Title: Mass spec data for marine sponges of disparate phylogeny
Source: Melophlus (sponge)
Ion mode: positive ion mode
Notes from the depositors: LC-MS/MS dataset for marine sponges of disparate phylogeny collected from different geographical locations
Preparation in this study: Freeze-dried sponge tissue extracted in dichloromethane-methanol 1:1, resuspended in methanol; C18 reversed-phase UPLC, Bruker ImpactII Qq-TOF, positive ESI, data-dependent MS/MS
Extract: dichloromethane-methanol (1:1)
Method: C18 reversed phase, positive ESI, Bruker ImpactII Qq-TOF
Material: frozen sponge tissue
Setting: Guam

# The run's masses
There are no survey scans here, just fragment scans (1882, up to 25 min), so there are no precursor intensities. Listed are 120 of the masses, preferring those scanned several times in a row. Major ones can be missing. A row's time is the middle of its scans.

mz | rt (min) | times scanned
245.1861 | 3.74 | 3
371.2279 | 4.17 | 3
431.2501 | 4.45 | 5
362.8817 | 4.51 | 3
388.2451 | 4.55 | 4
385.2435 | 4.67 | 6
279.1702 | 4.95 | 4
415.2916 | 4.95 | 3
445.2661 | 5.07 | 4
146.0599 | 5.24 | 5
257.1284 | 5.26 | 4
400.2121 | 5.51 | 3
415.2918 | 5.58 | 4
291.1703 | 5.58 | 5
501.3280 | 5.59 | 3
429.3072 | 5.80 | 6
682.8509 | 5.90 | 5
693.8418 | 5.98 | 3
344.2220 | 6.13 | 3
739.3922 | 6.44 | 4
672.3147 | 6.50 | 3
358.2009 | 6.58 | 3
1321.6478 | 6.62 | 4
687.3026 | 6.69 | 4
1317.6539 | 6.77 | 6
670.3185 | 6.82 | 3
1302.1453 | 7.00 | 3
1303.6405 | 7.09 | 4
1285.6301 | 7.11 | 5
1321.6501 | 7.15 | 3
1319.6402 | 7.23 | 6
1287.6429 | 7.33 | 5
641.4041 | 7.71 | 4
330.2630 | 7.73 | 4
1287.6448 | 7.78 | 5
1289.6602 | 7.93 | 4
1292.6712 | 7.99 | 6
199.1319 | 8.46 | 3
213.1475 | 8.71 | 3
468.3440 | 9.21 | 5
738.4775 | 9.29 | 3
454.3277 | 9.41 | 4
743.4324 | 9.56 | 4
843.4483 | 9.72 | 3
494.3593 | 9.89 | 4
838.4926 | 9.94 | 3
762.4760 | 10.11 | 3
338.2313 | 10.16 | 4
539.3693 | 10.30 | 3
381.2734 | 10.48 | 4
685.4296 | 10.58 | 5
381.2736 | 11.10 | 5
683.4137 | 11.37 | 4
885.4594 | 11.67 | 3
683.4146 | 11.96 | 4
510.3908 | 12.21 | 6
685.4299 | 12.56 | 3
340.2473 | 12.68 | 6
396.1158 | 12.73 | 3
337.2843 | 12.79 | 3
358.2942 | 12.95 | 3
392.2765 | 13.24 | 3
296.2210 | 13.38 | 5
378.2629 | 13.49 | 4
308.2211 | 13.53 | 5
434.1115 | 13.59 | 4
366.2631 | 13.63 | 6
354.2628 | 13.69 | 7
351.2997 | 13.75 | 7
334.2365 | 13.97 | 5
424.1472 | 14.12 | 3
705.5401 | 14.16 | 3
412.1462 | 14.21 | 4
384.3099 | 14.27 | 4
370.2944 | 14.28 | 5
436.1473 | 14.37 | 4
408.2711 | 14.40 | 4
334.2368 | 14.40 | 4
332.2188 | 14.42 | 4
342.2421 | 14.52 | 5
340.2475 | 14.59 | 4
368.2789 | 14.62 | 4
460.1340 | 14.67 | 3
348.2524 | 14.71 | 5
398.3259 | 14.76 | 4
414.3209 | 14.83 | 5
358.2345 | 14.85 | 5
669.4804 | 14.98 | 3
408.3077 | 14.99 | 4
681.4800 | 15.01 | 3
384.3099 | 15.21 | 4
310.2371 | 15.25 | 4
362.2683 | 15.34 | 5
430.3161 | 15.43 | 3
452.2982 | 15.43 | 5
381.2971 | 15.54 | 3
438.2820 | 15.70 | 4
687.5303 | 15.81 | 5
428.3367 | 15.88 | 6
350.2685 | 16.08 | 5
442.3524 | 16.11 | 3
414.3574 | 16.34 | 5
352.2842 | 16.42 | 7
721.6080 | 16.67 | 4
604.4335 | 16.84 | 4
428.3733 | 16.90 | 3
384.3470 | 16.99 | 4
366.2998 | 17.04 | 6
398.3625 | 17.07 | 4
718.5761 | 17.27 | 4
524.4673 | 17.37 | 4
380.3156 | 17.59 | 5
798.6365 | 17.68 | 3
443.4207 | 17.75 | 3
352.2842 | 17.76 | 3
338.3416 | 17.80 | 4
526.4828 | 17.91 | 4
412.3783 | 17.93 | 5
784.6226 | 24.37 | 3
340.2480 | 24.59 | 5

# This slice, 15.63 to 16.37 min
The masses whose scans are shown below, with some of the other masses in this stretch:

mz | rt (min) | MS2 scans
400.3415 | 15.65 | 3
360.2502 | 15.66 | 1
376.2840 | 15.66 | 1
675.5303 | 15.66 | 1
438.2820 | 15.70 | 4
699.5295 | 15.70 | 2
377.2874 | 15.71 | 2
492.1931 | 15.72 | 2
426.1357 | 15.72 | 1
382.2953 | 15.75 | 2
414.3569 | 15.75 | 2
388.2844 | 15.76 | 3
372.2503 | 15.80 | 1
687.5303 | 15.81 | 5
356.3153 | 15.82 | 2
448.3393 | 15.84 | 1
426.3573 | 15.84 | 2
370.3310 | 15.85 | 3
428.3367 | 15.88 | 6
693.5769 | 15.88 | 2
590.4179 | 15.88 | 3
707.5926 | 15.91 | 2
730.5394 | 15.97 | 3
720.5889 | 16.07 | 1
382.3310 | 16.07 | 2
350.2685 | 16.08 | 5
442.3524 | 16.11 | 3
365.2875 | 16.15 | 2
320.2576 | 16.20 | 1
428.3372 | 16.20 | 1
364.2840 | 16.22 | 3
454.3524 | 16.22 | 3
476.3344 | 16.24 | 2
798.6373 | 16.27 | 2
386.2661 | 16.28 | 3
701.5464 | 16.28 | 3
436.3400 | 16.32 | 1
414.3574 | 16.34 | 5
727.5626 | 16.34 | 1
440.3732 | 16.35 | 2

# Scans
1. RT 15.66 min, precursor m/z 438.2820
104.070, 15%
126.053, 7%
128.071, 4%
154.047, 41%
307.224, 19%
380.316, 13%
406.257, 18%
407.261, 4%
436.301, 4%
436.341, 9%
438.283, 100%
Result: Losses from the precursor: CH4O to 406.257. Low-mass fragments fit 104.070 C4H10NO2+. Formula candidates: C22H41NNaO6+ 0.11.

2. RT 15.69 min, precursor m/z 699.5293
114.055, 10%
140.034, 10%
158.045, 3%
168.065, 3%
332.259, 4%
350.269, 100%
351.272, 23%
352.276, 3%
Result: Ion formula probably C42H71N2O6+. Confidence 0.51.
Peaks: 350.269 = C21H36NO3+; 332.259 = C21H34NO2+; 140.034 = C6H6NO3+; 114.055 = C5H8NO2+

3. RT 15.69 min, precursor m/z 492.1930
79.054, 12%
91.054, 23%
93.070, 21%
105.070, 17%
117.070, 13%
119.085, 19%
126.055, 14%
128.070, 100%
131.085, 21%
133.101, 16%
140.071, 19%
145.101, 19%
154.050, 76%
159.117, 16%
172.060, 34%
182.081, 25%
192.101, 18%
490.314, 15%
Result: Low-mass fragments fit 159.117 C12H15+, 145.101 C11H13+, 133.101 C10H13+, 131.085 C10H11+, 119.085 C9H11+, 117.070 C9H9+, 105.070 C8H9+, 93.070 C7H9+, 91.054 C7H7+, 79.054 C6H7+.

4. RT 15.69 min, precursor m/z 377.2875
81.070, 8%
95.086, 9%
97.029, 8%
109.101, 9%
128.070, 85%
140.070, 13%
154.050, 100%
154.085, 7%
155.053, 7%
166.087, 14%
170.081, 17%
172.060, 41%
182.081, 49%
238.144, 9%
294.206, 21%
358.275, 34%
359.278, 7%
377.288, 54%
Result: Ion formula probably C23H38NO3+. What was isolated is the M+1 isotope of that ion. Confidence 0.78.

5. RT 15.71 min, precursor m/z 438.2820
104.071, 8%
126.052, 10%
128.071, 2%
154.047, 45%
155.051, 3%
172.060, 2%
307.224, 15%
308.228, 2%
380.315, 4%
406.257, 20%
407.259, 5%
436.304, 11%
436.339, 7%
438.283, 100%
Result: Losses from the precursor: CH4O to 406.257. Low-mass fragments fit 128.071 C6H10NO2+, 104.071 C4H10NO2+.

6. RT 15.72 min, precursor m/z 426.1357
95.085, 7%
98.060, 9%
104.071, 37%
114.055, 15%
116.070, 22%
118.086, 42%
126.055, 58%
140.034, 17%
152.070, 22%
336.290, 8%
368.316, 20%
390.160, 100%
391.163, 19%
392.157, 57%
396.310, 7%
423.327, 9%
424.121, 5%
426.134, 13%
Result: Losses from the precursor: HCl to 390.160. Low-mass fragments fit 140.034 C6H6NO3+, 118.086 C5H12NO2+, 116.070 C5H10NO2+, 114.055 C5H8NO2+, 104.071 C4H10NO2+, 95.085 C7H11+.

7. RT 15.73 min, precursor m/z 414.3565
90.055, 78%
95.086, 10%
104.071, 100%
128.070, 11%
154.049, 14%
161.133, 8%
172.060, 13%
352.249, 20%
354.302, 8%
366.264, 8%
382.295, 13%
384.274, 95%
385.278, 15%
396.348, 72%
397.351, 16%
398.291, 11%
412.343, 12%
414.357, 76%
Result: Ion formula C24H48NO4+; adduct and structure open. Confidence 1.00.
Peaks: 414.357 = C24H48NO4+ (precursor); 396.348 = C24H46NO3+ (H2O lost); 161.133 = C12H17+; 128.070 = C6H10NO2+; 104.071 = C4H10NO2+; 95.086 = C7H11+; 90.055 = C3H8NO2+

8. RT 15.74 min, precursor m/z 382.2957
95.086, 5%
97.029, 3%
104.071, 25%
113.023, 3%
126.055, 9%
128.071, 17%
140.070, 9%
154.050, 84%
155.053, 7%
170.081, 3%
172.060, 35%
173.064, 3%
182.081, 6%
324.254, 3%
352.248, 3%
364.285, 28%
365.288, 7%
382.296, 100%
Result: Ion formula probably C22H40NO4+. Confidence 0.81.
Peaks: 382.296 = C22H40NO4+ (precursor); 364.285 = C22H38NO3+ (H2O lost); 182.081 = C9H12NO3+; 172.060 = C7H10NO4+; 154.050 = C7H8NO3+; 140.070 = C7H10NO2+; 128.071 = C6H10NO2+; 126.055 = C6H8NO2+; 104.071 = C4H10NO2+; 95.086 = C7H11+

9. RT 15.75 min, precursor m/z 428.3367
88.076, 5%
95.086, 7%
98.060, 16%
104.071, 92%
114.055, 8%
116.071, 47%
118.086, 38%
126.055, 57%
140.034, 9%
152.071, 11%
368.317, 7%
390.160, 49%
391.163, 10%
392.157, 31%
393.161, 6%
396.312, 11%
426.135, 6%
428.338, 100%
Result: Ion C24H46NO5+, likely [M+H]+ of C24H45NO5; structure open. Confidence 0.84.
Peaks: 428.338 = C24H46NO5+ (precursor); 396.312 = C23H42NO4+ (CH4O lost); 368.317 = C22H42NO3+ (C2H4O2 lost); 152.071 = C8H10NO2+; 140.034 = C6H6NO3+; 126.055 = C6H8NO2+; 118.086 = C5H12NO2+; 116.071 = C5H10NO2+; 114.055 = C5H8NO2+; 104.071 = C4H10NO2+; 98.060 = C5H8NO+; 95.086 = C7H11+; 88.076 = C4H10NO+

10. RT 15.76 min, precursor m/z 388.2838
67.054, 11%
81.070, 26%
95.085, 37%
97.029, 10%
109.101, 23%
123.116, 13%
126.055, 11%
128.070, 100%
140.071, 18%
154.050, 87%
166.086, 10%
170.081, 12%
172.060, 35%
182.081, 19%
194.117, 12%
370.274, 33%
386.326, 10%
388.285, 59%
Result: Ion C24H38NO3+, likely [M+H]+ of C24H37NO3; structure open. Confidence 0.88.
Peaks: 388.285 = C24H38NO3+ (precursor); 370.274 = C24H36NO2+ (H2O lost); 194.117 = C11H16NO2+; 182.081 = C9H12NO3+; 170.081 = C8H12NO3+; 166.086 = C9H12NO2+; 154.050 = C7H8NO3+; 140.071 = C7H10NO2+; 128.070 = C6H10NO2+; 126.055 = C6H8NO2+; 123.116 = C9H15+; 109.101 = C8H13+; 97.029 = C5H5O2+; 95.085 = C7H11+; 81.070 = C6H9+; 67.054 = C5H7+

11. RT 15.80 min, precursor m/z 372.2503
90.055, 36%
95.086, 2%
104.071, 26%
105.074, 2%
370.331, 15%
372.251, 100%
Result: Ion formula probably C21H35NNaO3+. Another ion of the same compound would help confirm this. Confidence 0.90.
Peaks: 372.251 = C21H35NNaO3+ (precursor); 104.071 = C4H10NO2+; 95.086 = C7H11+; 90.055 = C3H8NO2+

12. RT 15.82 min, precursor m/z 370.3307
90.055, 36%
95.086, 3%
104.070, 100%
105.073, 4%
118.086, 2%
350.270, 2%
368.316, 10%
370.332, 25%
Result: Ion C22H44NO3+, likely [M+H]+ of C22H43NO3; structure open. Confidence 0.99.
Peaks: 370.332 = C22H44NO3+ (precursor); 104.070 = C4H10NO2+; 90.055 = C3H8NO2+

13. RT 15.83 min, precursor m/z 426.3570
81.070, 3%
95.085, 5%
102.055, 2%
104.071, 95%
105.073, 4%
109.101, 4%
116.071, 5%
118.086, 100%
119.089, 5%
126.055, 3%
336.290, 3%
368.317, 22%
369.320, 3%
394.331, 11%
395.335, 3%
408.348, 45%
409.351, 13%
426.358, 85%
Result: Ion formula C25H48NO4+; adduct and structure open. Confidence 0.98.
Peaks: 426.358 = C25H48NO4+ (precursor); 408.348 = C25H46NO3+ (H2O lost); 394.331 = C24H44NO3+ (CH4O lost); 368.317 = C22H42NO3+ (C3H6O lost); 118.086 = C5H12NO2+; 116.071 = C5H10NO2+; 104.071 = C4H10NO2+; 95.085 = C7H11+

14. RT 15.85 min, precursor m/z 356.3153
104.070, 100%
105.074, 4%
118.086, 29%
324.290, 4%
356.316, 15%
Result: Ion formula C21H42NO3+; adduct and structure open. Confidence 1.00. Class: Carboxylic acids and derivatives.
Peaks: 356.316 = C21H42NO3+ (precursor); 118.086 = C5H12NO2+; 104.070 = C4H10NO2+

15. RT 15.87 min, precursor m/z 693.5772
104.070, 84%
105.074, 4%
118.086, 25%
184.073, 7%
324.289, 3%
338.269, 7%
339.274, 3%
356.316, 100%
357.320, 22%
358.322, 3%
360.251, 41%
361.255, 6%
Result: Low-mass fragments fit 118.086 C5H12NO2+, 104.070 C4H10NO2+.

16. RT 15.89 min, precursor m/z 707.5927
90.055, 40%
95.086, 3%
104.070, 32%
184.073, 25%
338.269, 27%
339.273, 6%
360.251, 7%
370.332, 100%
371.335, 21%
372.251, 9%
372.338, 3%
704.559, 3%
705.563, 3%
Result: Low-mass fragments fit 104.070 C4H10NO2+, 90.055 C3H8NO2+.

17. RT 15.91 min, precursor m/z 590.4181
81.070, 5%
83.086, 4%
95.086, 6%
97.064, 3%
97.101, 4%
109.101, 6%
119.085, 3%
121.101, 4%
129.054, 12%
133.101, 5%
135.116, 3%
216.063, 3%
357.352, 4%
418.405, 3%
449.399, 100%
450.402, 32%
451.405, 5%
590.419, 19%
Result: Ion formula C31H61NO7P+; adduct and structure open. Confidence 0.95. Class: Glycerophospholipids.
Peaks: 590.419 = C31H61NO7P+ (precursor); 449.399 = C29H53O3+; 357.352 = C26H45+; 133.101 = C10H13+; 129.054 = C6H9O3+; 109.101 = C8H13+; 95.086 = C7H11+; 81.070 = C6H9+

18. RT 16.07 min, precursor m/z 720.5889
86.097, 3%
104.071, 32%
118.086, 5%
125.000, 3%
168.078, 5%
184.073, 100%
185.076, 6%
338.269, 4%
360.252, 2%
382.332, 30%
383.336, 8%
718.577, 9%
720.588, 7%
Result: [M+H]+ of PC O-32:0, C40H82NO7P (rule-based lipid annotation).
Peaks: 720.588 = C40H83NO7P+ (precursor); 382.332 = C23H44NO3+; 338.269 = C20H36NO3+; 184.073 = C5H15NO4P+; 168.078 = C5H15NO3P+; 118.086 = C5H12NO2+; 104.071 = C4H10NO2+

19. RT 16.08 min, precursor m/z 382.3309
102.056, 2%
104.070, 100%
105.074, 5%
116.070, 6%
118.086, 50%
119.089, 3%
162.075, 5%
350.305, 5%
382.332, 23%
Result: A weak lead: FA 20:1 amide of alanine, C23H43NO3, [M+H]+. Confidence 0.77.
Peaks: 382.332 = C23H44NO3+ (precursor); 350.305 = C22H40NO2+ (CH4O lost); 118.086 = C5H12NO2+; 116.070 = C5H10NO2+; 104.070 = C4H10NO2+

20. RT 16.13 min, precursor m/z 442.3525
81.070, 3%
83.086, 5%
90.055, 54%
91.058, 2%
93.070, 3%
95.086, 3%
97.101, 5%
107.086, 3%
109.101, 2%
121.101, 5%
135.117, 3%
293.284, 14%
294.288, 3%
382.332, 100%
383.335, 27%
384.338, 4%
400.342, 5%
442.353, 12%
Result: Ion C25H48NO5+, likely [M+H]+ of C25H47NO5; structure open. Confidence 0.99. Class: Carboxylic acids and derivatives.
Peaks: 442.353 = C25H48NO5+ (precursor); 400.342 = C23H46NO4+ (C2H2O lost); 382.332 = C23H44NO3+ (C2H4O2 lost); 293.284 = C20H37O+; 121.101 = C9H13+; 97.101 = C7H13+; 90.055 = C3H8NO2+; 83.086 = C6H11+
Candidates for C25H47NO5 [M+H]+, with the chance of each: CCCCCCCCCCCCCCCCCC(CC(=O)NC(C)C(=O)O)OC(C)=O (in silico), p=16%; other, p=84%

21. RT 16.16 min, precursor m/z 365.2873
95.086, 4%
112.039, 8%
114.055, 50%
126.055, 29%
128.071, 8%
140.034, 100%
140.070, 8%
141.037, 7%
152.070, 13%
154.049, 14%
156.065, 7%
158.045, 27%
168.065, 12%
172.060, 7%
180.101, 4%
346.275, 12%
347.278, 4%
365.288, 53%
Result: Ion C22H38NO3+, likely [M+H]+ of C22H37NO3; structure open. What was isolated is the M+1 isotope of that ion. Confidence 0.73.

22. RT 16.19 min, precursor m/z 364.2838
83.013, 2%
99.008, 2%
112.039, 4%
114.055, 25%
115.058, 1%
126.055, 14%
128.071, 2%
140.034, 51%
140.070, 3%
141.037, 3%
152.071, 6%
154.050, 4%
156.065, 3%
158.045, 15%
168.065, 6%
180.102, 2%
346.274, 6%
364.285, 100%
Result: Ion C22H38NO3+, likely [M+H]+ of C22H37NO3; structure open. Confidence 0.82.
Peaks: 364.285 = C22H38NO3+ (precursor); 346.274 = C22H36NO2+ (H2O lost); 168.065 = C8H10NO3+; 156.065 = C7H10NO3+; 154.050 = C7H8NO3+; 152.071 = C8H10NO2+; 140.070 = C7H10NO2+; 140.034 = C6H6NO3+; 128.071 = C6H10NO2+; 126.055 = C6H8NO2+; 114.055 = C5H8NO2+; 112.039 = C5H6NO2+

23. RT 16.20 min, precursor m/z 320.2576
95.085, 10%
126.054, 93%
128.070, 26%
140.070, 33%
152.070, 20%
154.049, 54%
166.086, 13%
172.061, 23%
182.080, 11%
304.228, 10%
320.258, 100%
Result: Ion formula probably C20H34NO2+. Another ion of the same compound would help confirm this. Confidence 0.84.
Peaks: 320.258 = C20H34NO2+ (precursor); 304.228 = C19H30NO2+ (CH4 lost); 166.086 = C9H12NO2+; 152.070 = C8H10NO2+; 140.070 = C7H10NO2+; 128.070 = C6H10NO2+; 126.054 = C6H8NO2+; 95.085 = C7H11+

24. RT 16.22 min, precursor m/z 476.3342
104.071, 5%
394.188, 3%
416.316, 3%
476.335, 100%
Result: Ion formula C26H47NNaO5+; adduct and structure open. Another ion of the same compound would help confirm this. Confidence 0.94.
Peaks: 476.335 = C26H47NNaO5+ (precursor); 416.316 = C26H42NO3+; 104.071 = C4H10NO2+

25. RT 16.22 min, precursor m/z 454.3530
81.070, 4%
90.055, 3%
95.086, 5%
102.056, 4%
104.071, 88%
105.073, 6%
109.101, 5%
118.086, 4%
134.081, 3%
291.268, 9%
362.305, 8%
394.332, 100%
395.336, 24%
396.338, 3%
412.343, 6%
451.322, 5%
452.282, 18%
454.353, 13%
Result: Ion C26H48NO5+, likely [M+H]+ of C26H47NO5; structure open. Confidence 0.74.
Peaks: 454.353 = C26H48NO5+ (precursor); 412.343 = C24H46NO4+ (C2H2O lost); 394.332 = C24H44NO3+ (C2H4O2 lost); 362.305 = C23H40NO2+ (C3H8O3 lost); 291.268 = C20H35O+; 118.086 = C5H12NO2+; 109.101 = C8H13+; 104.071 = C4H10NO2+; 95.086 = C7H11+

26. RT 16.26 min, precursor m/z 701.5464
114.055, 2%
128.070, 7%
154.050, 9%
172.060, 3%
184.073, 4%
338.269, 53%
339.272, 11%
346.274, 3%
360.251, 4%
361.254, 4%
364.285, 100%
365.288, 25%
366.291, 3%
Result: Formula candidates: C42H73N2O6+ 0.17.

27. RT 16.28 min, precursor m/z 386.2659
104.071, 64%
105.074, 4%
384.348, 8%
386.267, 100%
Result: Appears at about the same time as scan 22, and together they fit one molecule, C22H37NO3, as [M+H]+ there and [M+Na]+ here. So this ion is probably C22H37NNaO3+.
Peaks: 386.267 = C22H37NNaO3+ (precursor); 104.071 = C4H10NO2+

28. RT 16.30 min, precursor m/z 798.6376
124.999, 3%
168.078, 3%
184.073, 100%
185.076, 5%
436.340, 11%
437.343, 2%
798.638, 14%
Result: ether phosphatidylcholine; PC O-38:3; C46H88NO7P; [M+H]+.
Peaks: 798.638 = C46H89NO7P+ (precursor); 436.340 = C26H46NO4+; 184.073 = C5H15NO4P+

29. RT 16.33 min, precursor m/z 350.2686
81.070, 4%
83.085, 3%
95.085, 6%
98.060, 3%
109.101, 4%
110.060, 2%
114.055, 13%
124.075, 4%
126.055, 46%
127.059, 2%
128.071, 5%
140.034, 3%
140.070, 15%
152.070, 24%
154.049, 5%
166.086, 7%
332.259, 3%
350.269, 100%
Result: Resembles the [M+H]+ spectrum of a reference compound (CCCCCCCCCCCCCC(=O)c1c(O)c(C)n(C)c1O, m/z 338.2690); the precursor differs by +C. 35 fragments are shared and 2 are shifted. That gives C21H35NO3 ([M+H]+).
Peaks: 350.269 = C21H36NO3+ (precursor); 332.259 = C21H34NO2+ (H2O lost); 166.086 = C9H12NO2+; 154.049 = C7H8NO3+; 152.070 = C8H10NO2+; 140.070 = C7H10NO2+; 140.034 = C6H6NO3+; 128.071 = C6H10NO2+; 126.055 = C6H8NO2+; 124.075 = C7H10NO+; 114.055 = C5H8NO2+; 110.060 = C6H8NO+; 109.101 = C8H13+; 98.060 = C5H8NO+; 95.085 = C7H11+; 83.085 = C6H11+; 81.070 = C6H9+

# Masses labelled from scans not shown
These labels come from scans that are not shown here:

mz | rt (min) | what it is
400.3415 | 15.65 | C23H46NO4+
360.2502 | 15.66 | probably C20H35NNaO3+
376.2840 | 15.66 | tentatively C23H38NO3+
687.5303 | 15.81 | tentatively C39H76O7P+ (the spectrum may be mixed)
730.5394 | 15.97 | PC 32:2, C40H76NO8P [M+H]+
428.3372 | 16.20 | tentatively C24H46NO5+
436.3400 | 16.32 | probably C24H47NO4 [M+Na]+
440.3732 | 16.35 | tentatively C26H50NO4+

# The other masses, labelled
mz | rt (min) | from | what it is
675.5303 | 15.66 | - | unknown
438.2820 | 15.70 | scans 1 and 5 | unknown
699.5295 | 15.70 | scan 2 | tentatively C42H71N2O6+
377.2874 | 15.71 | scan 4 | perhaps an isotope peak of C23H38NO3+
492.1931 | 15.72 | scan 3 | unknown
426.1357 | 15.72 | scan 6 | unknown
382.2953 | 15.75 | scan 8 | tentatively C22H40NO4+
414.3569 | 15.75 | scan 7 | C24H48NO4+
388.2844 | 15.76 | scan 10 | probably C24H37NO3 [M+H]+
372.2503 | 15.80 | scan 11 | tentatively C21H35NNaO3+
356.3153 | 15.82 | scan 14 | C21H42NO3+
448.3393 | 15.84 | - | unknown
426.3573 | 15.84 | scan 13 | C25H48NO4+
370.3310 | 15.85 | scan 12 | probably C22H43NO3 [M+H]+
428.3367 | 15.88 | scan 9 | probably C24H45NO5 [M+H]+
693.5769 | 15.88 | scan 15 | unknown
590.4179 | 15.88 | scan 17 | C31H61NO7P+
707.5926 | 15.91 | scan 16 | unknown
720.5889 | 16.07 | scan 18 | PC O-32:0, C40H82NO7P [M+H]+
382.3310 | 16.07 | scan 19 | tentatively FA 20:1 amide of alanine, C23H43NO3 [M+H]+
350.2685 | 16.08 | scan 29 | probably C21H35NO3 [M+H]+
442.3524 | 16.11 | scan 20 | probably C25H47NO5 [M+H]+
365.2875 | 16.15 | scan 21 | perhaps an isotope peak of C22H38NO3+
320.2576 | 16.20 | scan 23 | tentatively C20H34NO2+
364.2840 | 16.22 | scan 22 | probably C22H37NO3 [M+H]+
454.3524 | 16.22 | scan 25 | probably C26H47NO5 [M+H]+
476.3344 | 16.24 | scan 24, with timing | probably [M+Na]+ of the molecule that gives 454.3524 (C26H47NO5)
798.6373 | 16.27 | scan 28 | PC O-38:3, C46H88NO7P [M+H]+
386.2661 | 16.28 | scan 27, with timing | probably [M+Na]+ of the molecule that gives 364.2840 (C22H37NO3)
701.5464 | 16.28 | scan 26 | unknown
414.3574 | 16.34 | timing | probably [M+H]+ of the molecule that gives 436.3400 (C24H47NO4)
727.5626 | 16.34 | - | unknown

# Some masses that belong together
- At 16.22 min, 2 masses probably come from one molecule, C22H37NO3: 364.2840 [M+H]+ and 386.2661 [M+Na]+.
- At 16.22 min, 2 masses probably come from one molecule, C26H47NO5: 454.3524 [M+H]+ and 476.3344 [M+Na]+.
- At 16.32 min, 2 masses probably come from one molecule, C24H47NO4: 436.3400 [M+Na]+ and 414.3574 [M+H]+.